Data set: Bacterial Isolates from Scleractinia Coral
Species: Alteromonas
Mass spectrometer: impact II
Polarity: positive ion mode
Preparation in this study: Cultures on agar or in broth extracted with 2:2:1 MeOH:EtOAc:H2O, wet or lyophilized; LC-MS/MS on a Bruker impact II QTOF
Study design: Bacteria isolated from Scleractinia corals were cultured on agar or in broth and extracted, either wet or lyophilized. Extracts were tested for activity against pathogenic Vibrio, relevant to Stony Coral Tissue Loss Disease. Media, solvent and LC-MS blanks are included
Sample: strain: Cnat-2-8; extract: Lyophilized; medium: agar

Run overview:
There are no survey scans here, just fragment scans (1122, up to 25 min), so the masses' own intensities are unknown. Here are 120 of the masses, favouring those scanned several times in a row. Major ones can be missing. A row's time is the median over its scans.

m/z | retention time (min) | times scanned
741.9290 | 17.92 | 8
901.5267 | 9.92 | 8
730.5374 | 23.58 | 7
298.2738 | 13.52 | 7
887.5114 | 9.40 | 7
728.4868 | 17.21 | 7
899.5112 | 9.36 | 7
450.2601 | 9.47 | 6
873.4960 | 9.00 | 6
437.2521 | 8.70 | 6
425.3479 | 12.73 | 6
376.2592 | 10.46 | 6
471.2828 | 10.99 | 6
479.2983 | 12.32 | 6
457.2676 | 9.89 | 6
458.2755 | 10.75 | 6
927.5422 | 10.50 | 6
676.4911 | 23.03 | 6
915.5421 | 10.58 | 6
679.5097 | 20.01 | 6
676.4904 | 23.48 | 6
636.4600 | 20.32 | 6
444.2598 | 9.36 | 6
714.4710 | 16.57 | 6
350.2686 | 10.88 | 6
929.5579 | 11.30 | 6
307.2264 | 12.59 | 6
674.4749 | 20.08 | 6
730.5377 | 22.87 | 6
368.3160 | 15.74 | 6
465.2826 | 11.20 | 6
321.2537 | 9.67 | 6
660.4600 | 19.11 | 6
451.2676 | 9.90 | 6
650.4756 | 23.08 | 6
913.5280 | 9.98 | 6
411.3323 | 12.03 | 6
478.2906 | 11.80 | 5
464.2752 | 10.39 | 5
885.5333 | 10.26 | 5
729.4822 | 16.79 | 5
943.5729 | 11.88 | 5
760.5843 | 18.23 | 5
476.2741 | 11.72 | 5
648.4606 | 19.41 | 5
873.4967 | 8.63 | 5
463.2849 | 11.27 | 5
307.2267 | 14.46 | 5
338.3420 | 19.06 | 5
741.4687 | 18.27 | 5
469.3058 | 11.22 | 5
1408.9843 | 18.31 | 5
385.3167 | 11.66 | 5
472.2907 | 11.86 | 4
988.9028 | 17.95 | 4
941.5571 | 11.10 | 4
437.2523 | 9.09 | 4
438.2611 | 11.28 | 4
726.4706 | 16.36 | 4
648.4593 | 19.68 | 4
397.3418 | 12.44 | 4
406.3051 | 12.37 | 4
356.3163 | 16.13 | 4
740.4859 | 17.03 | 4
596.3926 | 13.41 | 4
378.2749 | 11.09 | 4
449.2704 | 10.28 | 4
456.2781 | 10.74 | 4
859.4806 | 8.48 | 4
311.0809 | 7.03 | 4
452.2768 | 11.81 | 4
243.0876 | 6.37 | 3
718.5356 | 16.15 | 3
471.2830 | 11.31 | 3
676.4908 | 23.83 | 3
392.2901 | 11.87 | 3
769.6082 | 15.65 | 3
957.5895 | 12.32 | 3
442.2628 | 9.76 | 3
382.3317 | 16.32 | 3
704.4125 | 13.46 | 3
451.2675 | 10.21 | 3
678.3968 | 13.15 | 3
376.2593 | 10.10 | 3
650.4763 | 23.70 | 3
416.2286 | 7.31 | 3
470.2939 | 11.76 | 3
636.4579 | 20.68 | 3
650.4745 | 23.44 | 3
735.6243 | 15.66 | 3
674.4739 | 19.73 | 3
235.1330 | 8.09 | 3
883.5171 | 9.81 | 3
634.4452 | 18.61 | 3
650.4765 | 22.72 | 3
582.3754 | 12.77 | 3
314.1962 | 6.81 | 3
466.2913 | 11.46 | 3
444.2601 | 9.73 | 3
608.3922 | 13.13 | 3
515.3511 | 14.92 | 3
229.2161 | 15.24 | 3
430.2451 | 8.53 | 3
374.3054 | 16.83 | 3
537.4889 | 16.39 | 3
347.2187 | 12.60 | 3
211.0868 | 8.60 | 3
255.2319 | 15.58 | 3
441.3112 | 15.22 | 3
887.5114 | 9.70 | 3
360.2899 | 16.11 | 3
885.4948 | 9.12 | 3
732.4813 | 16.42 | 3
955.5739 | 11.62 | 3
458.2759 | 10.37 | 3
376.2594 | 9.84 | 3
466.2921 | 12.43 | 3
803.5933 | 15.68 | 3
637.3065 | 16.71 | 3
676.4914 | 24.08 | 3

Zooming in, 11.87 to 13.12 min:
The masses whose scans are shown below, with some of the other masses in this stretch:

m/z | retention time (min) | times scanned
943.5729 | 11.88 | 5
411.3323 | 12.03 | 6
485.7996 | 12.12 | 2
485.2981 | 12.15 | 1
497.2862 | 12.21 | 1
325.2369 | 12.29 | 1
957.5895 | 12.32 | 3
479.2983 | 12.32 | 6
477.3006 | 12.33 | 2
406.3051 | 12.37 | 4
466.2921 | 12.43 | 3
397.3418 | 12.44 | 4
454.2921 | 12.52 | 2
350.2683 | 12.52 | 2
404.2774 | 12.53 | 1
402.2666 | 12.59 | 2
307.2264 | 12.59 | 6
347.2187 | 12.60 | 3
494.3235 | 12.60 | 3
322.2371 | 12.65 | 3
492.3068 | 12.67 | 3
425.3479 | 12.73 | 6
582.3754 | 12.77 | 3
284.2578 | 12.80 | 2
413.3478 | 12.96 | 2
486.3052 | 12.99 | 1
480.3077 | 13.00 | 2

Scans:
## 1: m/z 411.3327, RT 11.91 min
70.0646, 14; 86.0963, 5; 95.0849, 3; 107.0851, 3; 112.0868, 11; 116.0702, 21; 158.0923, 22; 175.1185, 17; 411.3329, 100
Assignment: Tentatively the lipid FA 16:1 amide of arginine (C22H42N4O3, [M+H]+).
Fragment ions: 70.0646 C4H8N+; 86.0963 C5H12N+; 95.0849 C7H11+; 107.0851 C8H11+; 112.0868 C5H10N3+; 116.0702 C5H10NO2+; 158.0923 C6H12N3O2+; 175.1185 C6H15N4O2+; 411.3329 C22H43N4O3+ precursor

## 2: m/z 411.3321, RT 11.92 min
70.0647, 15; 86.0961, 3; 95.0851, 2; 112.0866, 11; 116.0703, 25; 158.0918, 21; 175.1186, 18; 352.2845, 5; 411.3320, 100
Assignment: Tentatively the lipid FA 16:1 amide of arginine (C22H42N4O3, [M+H]+).
Fragment ions: 70.0647 C4H8N+; 86.0961 C5H12N+; 95.0851 C7H11+; 112.0866 C5H10N3+; 116.0703 C5H10NO2+; 158.0918 C6H12N3O2+; 175.1186 C6H15N4O2+; 352.2845 C21H38NO3+ (CH5N3 lost); 411.3320 C22H43N4O3+ precursor

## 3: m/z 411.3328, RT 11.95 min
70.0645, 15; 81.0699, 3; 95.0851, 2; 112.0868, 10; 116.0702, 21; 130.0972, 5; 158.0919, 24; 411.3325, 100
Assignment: Likely formula C22H42N4O3 ([M+H]+, ion C22H43N4O3+). Likely class: Carboxylic acids and derivatives.
Fragment ions: 70.0645 C4H8N+; 81.0699 C6H9+; 95.0851 C7H11+; 112.0868 C5H10N3+; 116.0702 C5H10NO2+; 130.0972 C5H12N3O+; 158.0919 C6H12N3O2+; 411.3325 C22H43N4O3+ precursor

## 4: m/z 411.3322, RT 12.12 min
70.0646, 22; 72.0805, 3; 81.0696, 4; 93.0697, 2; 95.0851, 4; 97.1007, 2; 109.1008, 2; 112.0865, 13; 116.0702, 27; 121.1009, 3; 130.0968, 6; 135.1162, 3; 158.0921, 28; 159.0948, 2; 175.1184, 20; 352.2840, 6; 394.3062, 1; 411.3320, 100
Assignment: Tentative composition C22H43N4O3+. A better scan would help confirm this.
Fragment ions: 70.0646 C4H8N+; 72.0805 C4H10N+; 81.0696 C6H9+; 93.0697 C7H9+; 95.0851 C7H11+; 97.1007 C7H13+; 109.1008 C8H13+; 112.0865 C5H10N3+; 116.0702 C5H10NO2+; 121.1009 C9H13+; 130.0968 C5H12N3O+; 135.1162 C10H15+; 158.0921 C6H12N3O2+; 175.1184 C6H15N4O2+; 352.2840 C21H38NO3+ (CH5N3 lost); 394.3062 C22H40N3O3+ (NH3 lost); 411.3320 C22H43N4O3+ precursor

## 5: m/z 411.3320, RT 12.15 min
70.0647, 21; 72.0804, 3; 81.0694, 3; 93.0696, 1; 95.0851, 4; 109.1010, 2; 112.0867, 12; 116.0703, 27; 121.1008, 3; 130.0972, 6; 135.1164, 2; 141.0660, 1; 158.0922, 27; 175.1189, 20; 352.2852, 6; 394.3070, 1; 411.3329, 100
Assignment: Tentative composition C22H43N4O3+. A better scan would help confirm this.
Fragment ions: 70.0647 C4H8N+; 72.0804 C4H10N+; 81.0694 C6H9+; 93.0696 C7H9+; 95.0851 C7H11+; 109.1010 C8H13+; 112.0867 C5H10N3+; 116.0703 C5H10NO2+; 121.1008 C9H13+; 130.0972 C5H12N3O+; 135.1164 C10H15+; 141.0660 C6H9N2O2+; 158.0922 C6H12N3O2+; 175.1189 C6H15N4O2+; 352.2852 C21H38NO3+ (CH5N3 lost); 394.3070 C22H40N3O3+ (NH3 lost); 411.3329 C22H43N4O3+ precursor

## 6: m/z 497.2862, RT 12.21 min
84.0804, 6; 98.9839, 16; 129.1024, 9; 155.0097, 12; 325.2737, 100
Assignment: Tentative composition C23H46O9P+. Likely class: Glycerophospholipids.
Fragment ions: 98.9839 H4O4P+; 155.0097 C3H8O5P+; 325.2737 C20H37O3+

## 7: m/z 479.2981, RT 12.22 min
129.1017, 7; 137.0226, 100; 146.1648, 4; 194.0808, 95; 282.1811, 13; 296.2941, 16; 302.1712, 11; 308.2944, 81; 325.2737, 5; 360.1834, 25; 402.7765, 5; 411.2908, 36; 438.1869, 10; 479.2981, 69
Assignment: By mass alone: 137.0226 C7H5O3+, 129.1017 C6H13N2O+. Tentative formulas, best first: C23H39N6O5+, score 0.09.

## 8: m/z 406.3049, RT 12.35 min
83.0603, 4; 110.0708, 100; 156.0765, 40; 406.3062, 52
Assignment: Likely formula C23H39N3O3 ([M+H]+, ion C23H40N3O3+). Likely class: Carboxylic acids and derivatives.
Fragment ions: 83.0603 C4H7N2+; 110.0708 C5H8N3+; 156.0765 C6H10N3O2+; 406.3062 C23H40N3O3+ precursor

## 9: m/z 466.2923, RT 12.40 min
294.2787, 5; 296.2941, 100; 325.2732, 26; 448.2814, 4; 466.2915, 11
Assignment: Tentatively the lipid LPE 17:1 (C22H44NO7P, [M+H]+).
Fragment ions: 294.2787 C19H36NO+; 296.2941 C19H38NO+; 325.2732 C20H37O3+; 448.2814 C22H43NO6P+ (H2O lost); 466.2915 C22H45NO7P+ precursor

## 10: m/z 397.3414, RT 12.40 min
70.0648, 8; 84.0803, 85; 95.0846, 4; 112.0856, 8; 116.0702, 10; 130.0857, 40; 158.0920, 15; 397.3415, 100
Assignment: Tentatively the lipid FA 17:1 amide of lysine (C23H44N2O3, [M+H]+).
Fragment ions: 70.0648 C4H8N+; 84.0803 C5H10N+; 95.0846 C7H11+; 116.0702 C5H10NO2+; 130.0857 C6H12NO2+; 397.3415 C23H45N2O3+ precursor

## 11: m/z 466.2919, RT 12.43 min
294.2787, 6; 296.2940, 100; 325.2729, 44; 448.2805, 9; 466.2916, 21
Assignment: Fragments are those of a lysophosphatidylethanolamine. Mass fits LPE 17:1, C22H44NO7P, as [M+H]+. The chain is known only by its carbons and double bonds.
Fragment ions: 294.2787 C19H36NO+; 296.2940 C19H38NO+; 325.2729 C20H37O3+; 448.2805 C22H43NO6P+ (H2O lost); 466.2916 C22H45NO7P+ precursor

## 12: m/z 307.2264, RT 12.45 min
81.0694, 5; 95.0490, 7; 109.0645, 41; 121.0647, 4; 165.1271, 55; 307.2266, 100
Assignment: Composition C19H31O3+; not identified further.
Fragment ions: 81.0694 C6H9+; 95.0490 C6H7O+; 109.0645 C7H9O+; 121.0647 C8H9O+; 165.1271 C11H17O+; 307.2266 C19H31O3+ precursor

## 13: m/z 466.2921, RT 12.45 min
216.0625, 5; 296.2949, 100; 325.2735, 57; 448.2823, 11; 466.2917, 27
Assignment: Level 3: LPE 17:1 | C22H44NO7P | [M+H]+. Double-bond position and branching are not determined.
Fragment ions: 216.0625 C5H15NO6P+; 296.2949 C19H38NO+; 325.2735 C20H37O3+; 448.2823 C22H43NO6P+ (H2O lost); 466.2917 C22H45NO7P+ precursor

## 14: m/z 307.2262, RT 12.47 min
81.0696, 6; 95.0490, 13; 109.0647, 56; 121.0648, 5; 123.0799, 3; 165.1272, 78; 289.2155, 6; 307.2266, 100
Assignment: Composition C19H31O3+; not identified further.
Fragment ions: 81.0696 C6H9+; 95.0490 C6H7O+; 109.0647 C7H9O+; 121.0648 C8H9O+; 123.0799 C8H11O+; 165.1272 C11H17O+; 289.2155 C19H29O2+ (H2O lost); 307.2266 C19H31O3+ precursor

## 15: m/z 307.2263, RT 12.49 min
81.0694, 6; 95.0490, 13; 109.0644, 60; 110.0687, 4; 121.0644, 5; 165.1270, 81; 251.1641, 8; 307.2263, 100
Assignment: Likely formula C19H30O3 ([M+H]+, ion C19H31O3+).
Ranked candidates for C19H30O3 [M+H]+: 9-(3-methyl-5-pentylfuran-2-yl)non-8-enoic acid, CCCCCc1cc(C)c(C=CCCCCCCC(=O)O)o1, p=0.20; other, p=0.80
Fragment ions: 81.0694 C6H9+; 95.0490 C6H7O+; 109.0644 C7H9O+; 121.0644 C8H9O+; 165.1270 C11H17O+; 251.1641 C15H23O3+ (C4H8 lost); 307.2263 C19H31O3+ precursor

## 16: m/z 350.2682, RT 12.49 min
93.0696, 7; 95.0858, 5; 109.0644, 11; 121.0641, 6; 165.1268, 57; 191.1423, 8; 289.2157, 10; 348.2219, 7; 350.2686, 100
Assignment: Composition C21H36NO3+; not identified further.
Fragment ions: 93.0696 C7H9+; 95.0858 C7H11+; 109.0644 C7H9O+; 121.0641 C8H9O+; 165.1268 C11H17O+; 191.1423 C13H19O+; 289.2157 C19H29O2+ (C2H7NO lost); 350.2686 C21H36NO3+ precursor

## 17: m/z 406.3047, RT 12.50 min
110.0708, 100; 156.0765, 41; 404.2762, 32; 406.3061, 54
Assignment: Likely formula C23H39N3O3 ([M+H]+, ion C23H40N3O3+). Likely class: Carboxylic acids and derivatives.
Fragment ions: 110.0708 C5H8N3+; 156.0765 C6H10N3O2+; 406.3061 C23H40N3O3+ precursor

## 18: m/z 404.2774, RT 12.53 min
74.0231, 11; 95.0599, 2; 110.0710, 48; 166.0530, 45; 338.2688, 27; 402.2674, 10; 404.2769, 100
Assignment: By mass alone: 110.0710 C5H8N3+, 74.0231 C2H4NO2+.

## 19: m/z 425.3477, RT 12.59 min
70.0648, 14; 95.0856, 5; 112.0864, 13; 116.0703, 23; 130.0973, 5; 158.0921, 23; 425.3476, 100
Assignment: Likely formula C23H44N4O3 ([M+H]+, ion C23H45N4O3+). Likely class: Carboxylic acids and derivatives.
Fragment ions: 70.0648 C4H8N+; 95.0856 C7H11+; 112.0864 C5H10N3+; 116.0703 C5H10NO2+; 130.0973 C5H12N3O+; 158.0921 C6H12N3O2+; 425.3476 C23H45N4O3+ precursor

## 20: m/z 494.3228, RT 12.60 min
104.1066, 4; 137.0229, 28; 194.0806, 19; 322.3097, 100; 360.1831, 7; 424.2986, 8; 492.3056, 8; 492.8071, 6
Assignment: Tentative formulas, best first: C26H44N3O6+, score 0.58. The first would be C26H43N3O6 as [M+H]+. Under C26H44N3O6+: peaks explained: 322.3097 C21H40NO+, 194.0806 C10H12NO3+, 137.0229 C7H5O3+, 104.1066 C5H14NO+.

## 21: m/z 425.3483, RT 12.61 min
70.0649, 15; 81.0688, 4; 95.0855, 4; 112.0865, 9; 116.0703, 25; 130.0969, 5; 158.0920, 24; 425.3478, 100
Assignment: Likely formula C23H44N4O3 ([M+H]+, ion C23H45N4O3+). Likely class: Carboxylic acids and derivatives.
Fragment ions: 70.0649 C4H8N+; 81.0688 C6H9+; 95.0855 C7H11+; 112.0865 C5H10N3+; 116.0703 C5H10NO2+; 130.0969 C5H12N3O+; 158.0920 C6H12N3O2+; 425.3478 C23H45N4O3+ precursor

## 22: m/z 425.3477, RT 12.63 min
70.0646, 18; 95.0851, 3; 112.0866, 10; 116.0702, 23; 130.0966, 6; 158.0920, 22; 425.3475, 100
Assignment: Likely formula C23H44N4O3 ([M+H]+, ion C23H45N4O3+). Likely class: Carboxylic acids and derivatives.
Fragment ions: 70.0646 C4H8N+; 95.0851 C7H11+; 112.0866 C5H10N3+; 116.0702 C5H10NO2+; 130.0966 C5H12N3O+; 158.0920 C6H12N3O2+; 425.3475 C23H45N4O3+ precursor

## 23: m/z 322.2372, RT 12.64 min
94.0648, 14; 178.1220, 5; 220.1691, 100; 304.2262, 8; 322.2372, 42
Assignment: Composition C19H32NO3+; not identified further.
Fragment ions: 94.0648 C6H8N+; 178.1220 C11H16NO+; 220.1691 C14H22NO+; 304.2262 C19H30NO2+ (H2O lost); 322.2372 C19H32NO3+ precursor

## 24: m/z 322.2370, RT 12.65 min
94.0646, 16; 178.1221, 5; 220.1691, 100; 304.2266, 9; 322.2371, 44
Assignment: Composition C19H32NO3+; not identified further.
Fragment ions: 94.0646 C6H8N+; 178.1221 C11H16NO+; 220.1691 C14H22NO+; 304.2266 C19H30NO2+ (H2O lost); 322.2371 C19H32NO3+ precursor

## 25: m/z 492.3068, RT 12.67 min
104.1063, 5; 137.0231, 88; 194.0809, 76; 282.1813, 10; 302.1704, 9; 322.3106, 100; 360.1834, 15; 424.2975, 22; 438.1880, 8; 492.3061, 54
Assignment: By mass alone: 104.1063 C5H14NO+. Tentative formulas, best first: C26H42N3O6+, score 0.34.

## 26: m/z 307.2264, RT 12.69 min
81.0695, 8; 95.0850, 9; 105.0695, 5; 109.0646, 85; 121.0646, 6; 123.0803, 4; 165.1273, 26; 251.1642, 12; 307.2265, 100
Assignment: Composition C19H31O3+; not identified further.
Fragment ions: 81.0695 C6H9+; 95.0850 C7H11+; 105.0695 C8H9+; 109.0646 C7H9O+; 121.0646 C8H9O+; 123.0803 C8H11O+; 165.1273 C11H17O+; 251.1642 C15H23O3+ (C4H8 lost); 307.2265 C19H31O3+ precursor

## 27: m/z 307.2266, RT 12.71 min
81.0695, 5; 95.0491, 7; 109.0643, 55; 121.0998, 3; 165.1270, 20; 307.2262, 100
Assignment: Composition C19H31O3+; not identified further.
Ranked candidates for C19H30O3 [M+H]+: 9-(3-methyl-5-pentylfuran-2-yl)non-8-enoic acid, CCCCCc1cc(C)c(C=CCCCCCCC(=O)O)o1, p=0.36; methyl 9-(5-pentylfuran-2-yl)non-8-enoate, CCCCCc1ccc(C=CCCCCCCC(=O)OC)o1, p=0.09; other, p=0.55
Fragment ions: 81.0695 C6H9+; 95.0491 C6H7O+; 109.0643 C7H9O+; 165.1270 C11H17O+; 307.2262 C19H31O3+ precursor

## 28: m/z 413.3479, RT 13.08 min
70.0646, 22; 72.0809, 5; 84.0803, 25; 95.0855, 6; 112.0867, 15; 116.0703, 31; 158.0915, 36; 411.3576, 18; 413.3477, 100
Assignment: Likely C16:0 N-Acyl Arginine, CCCCCCCCCCCCCCCC(=O)NC(CCCN=C(N)N)C(=O)O or a close isomer (C22H44N4O3, [M+H]+). Likely class: Carboxylic acids and derivatives.
Ranked candidates for C22H44N4O3 [M+H]+: C16:0 N-Acyl Arginine, CCCCCCCCCCCCCCCC(=O)NC(CCCN=C(N)N)C(=O)O, p=0.19; CCCCCCCCCCCCCCCC(=O)N(CCCC(N)C(=O)O)C(=N)N, p=0.12; other, p=0.69
Fragment ions: 70.0646 C4H8N+; 72.0809 C4H10N+; 84.0803 C5H10N+; 95.0855 C7H11+; 112.0867 C5H10N3+; 116.0703 C5H10NO2+; 158.0915 C6H12N3O2+; 413.3477 C22H45N4O3+ precursor

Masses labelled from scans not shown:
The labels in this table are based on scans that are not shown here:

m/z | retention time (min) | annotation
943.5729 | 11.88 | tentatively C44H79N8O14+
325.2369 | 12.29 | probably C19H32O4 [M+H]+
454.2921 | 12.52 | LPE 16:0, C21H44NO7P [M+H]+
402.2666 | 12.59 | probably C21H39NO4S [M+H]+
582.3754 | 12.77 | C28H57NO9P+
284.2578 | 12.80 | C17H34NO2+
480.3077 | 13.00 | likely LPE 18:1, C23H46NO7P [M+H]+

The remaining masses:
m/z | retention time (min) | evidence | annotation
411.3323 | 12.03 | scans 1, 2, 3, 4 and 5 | tentatively FA 16:1 amide of arginine, C22H42N4O3 [M+H]+
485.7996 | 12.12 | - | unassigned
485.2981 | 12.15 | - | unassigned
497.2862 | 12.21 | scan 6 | tentatively C23H46O9P+
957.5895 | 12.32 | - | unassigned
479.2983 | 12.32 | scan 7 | unassigned
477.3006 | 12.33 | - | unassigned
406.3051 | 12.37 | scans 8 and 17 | probably C23H39N3O3 [M+H]+
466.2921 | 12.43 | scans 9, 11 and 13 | LPE 17:1, C22H44NO7P [M+H]+
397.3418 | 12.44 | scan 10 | tentatively FA 17:1 amide of lysine, C23H44N2O3 [M+H]+
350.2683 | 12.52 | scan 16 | C21H36NO3+
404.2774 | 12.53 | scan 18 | unassigned
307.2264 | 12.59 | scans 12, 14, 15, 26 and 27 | probably C19H30O3 [M+H]+
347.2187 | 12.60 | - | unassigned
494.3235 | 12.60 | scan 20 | unassigned
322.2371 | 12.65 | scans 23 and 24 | C19H32NO3+
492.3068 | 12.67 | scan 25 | unassigned
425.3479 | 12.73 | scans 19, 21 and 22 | probably C23H44N4O3 [M+H]+
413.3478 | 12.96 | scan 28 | likely C16:0 N-Acyl Arginine or an isomer, C22H44N4O3 [M+H]+
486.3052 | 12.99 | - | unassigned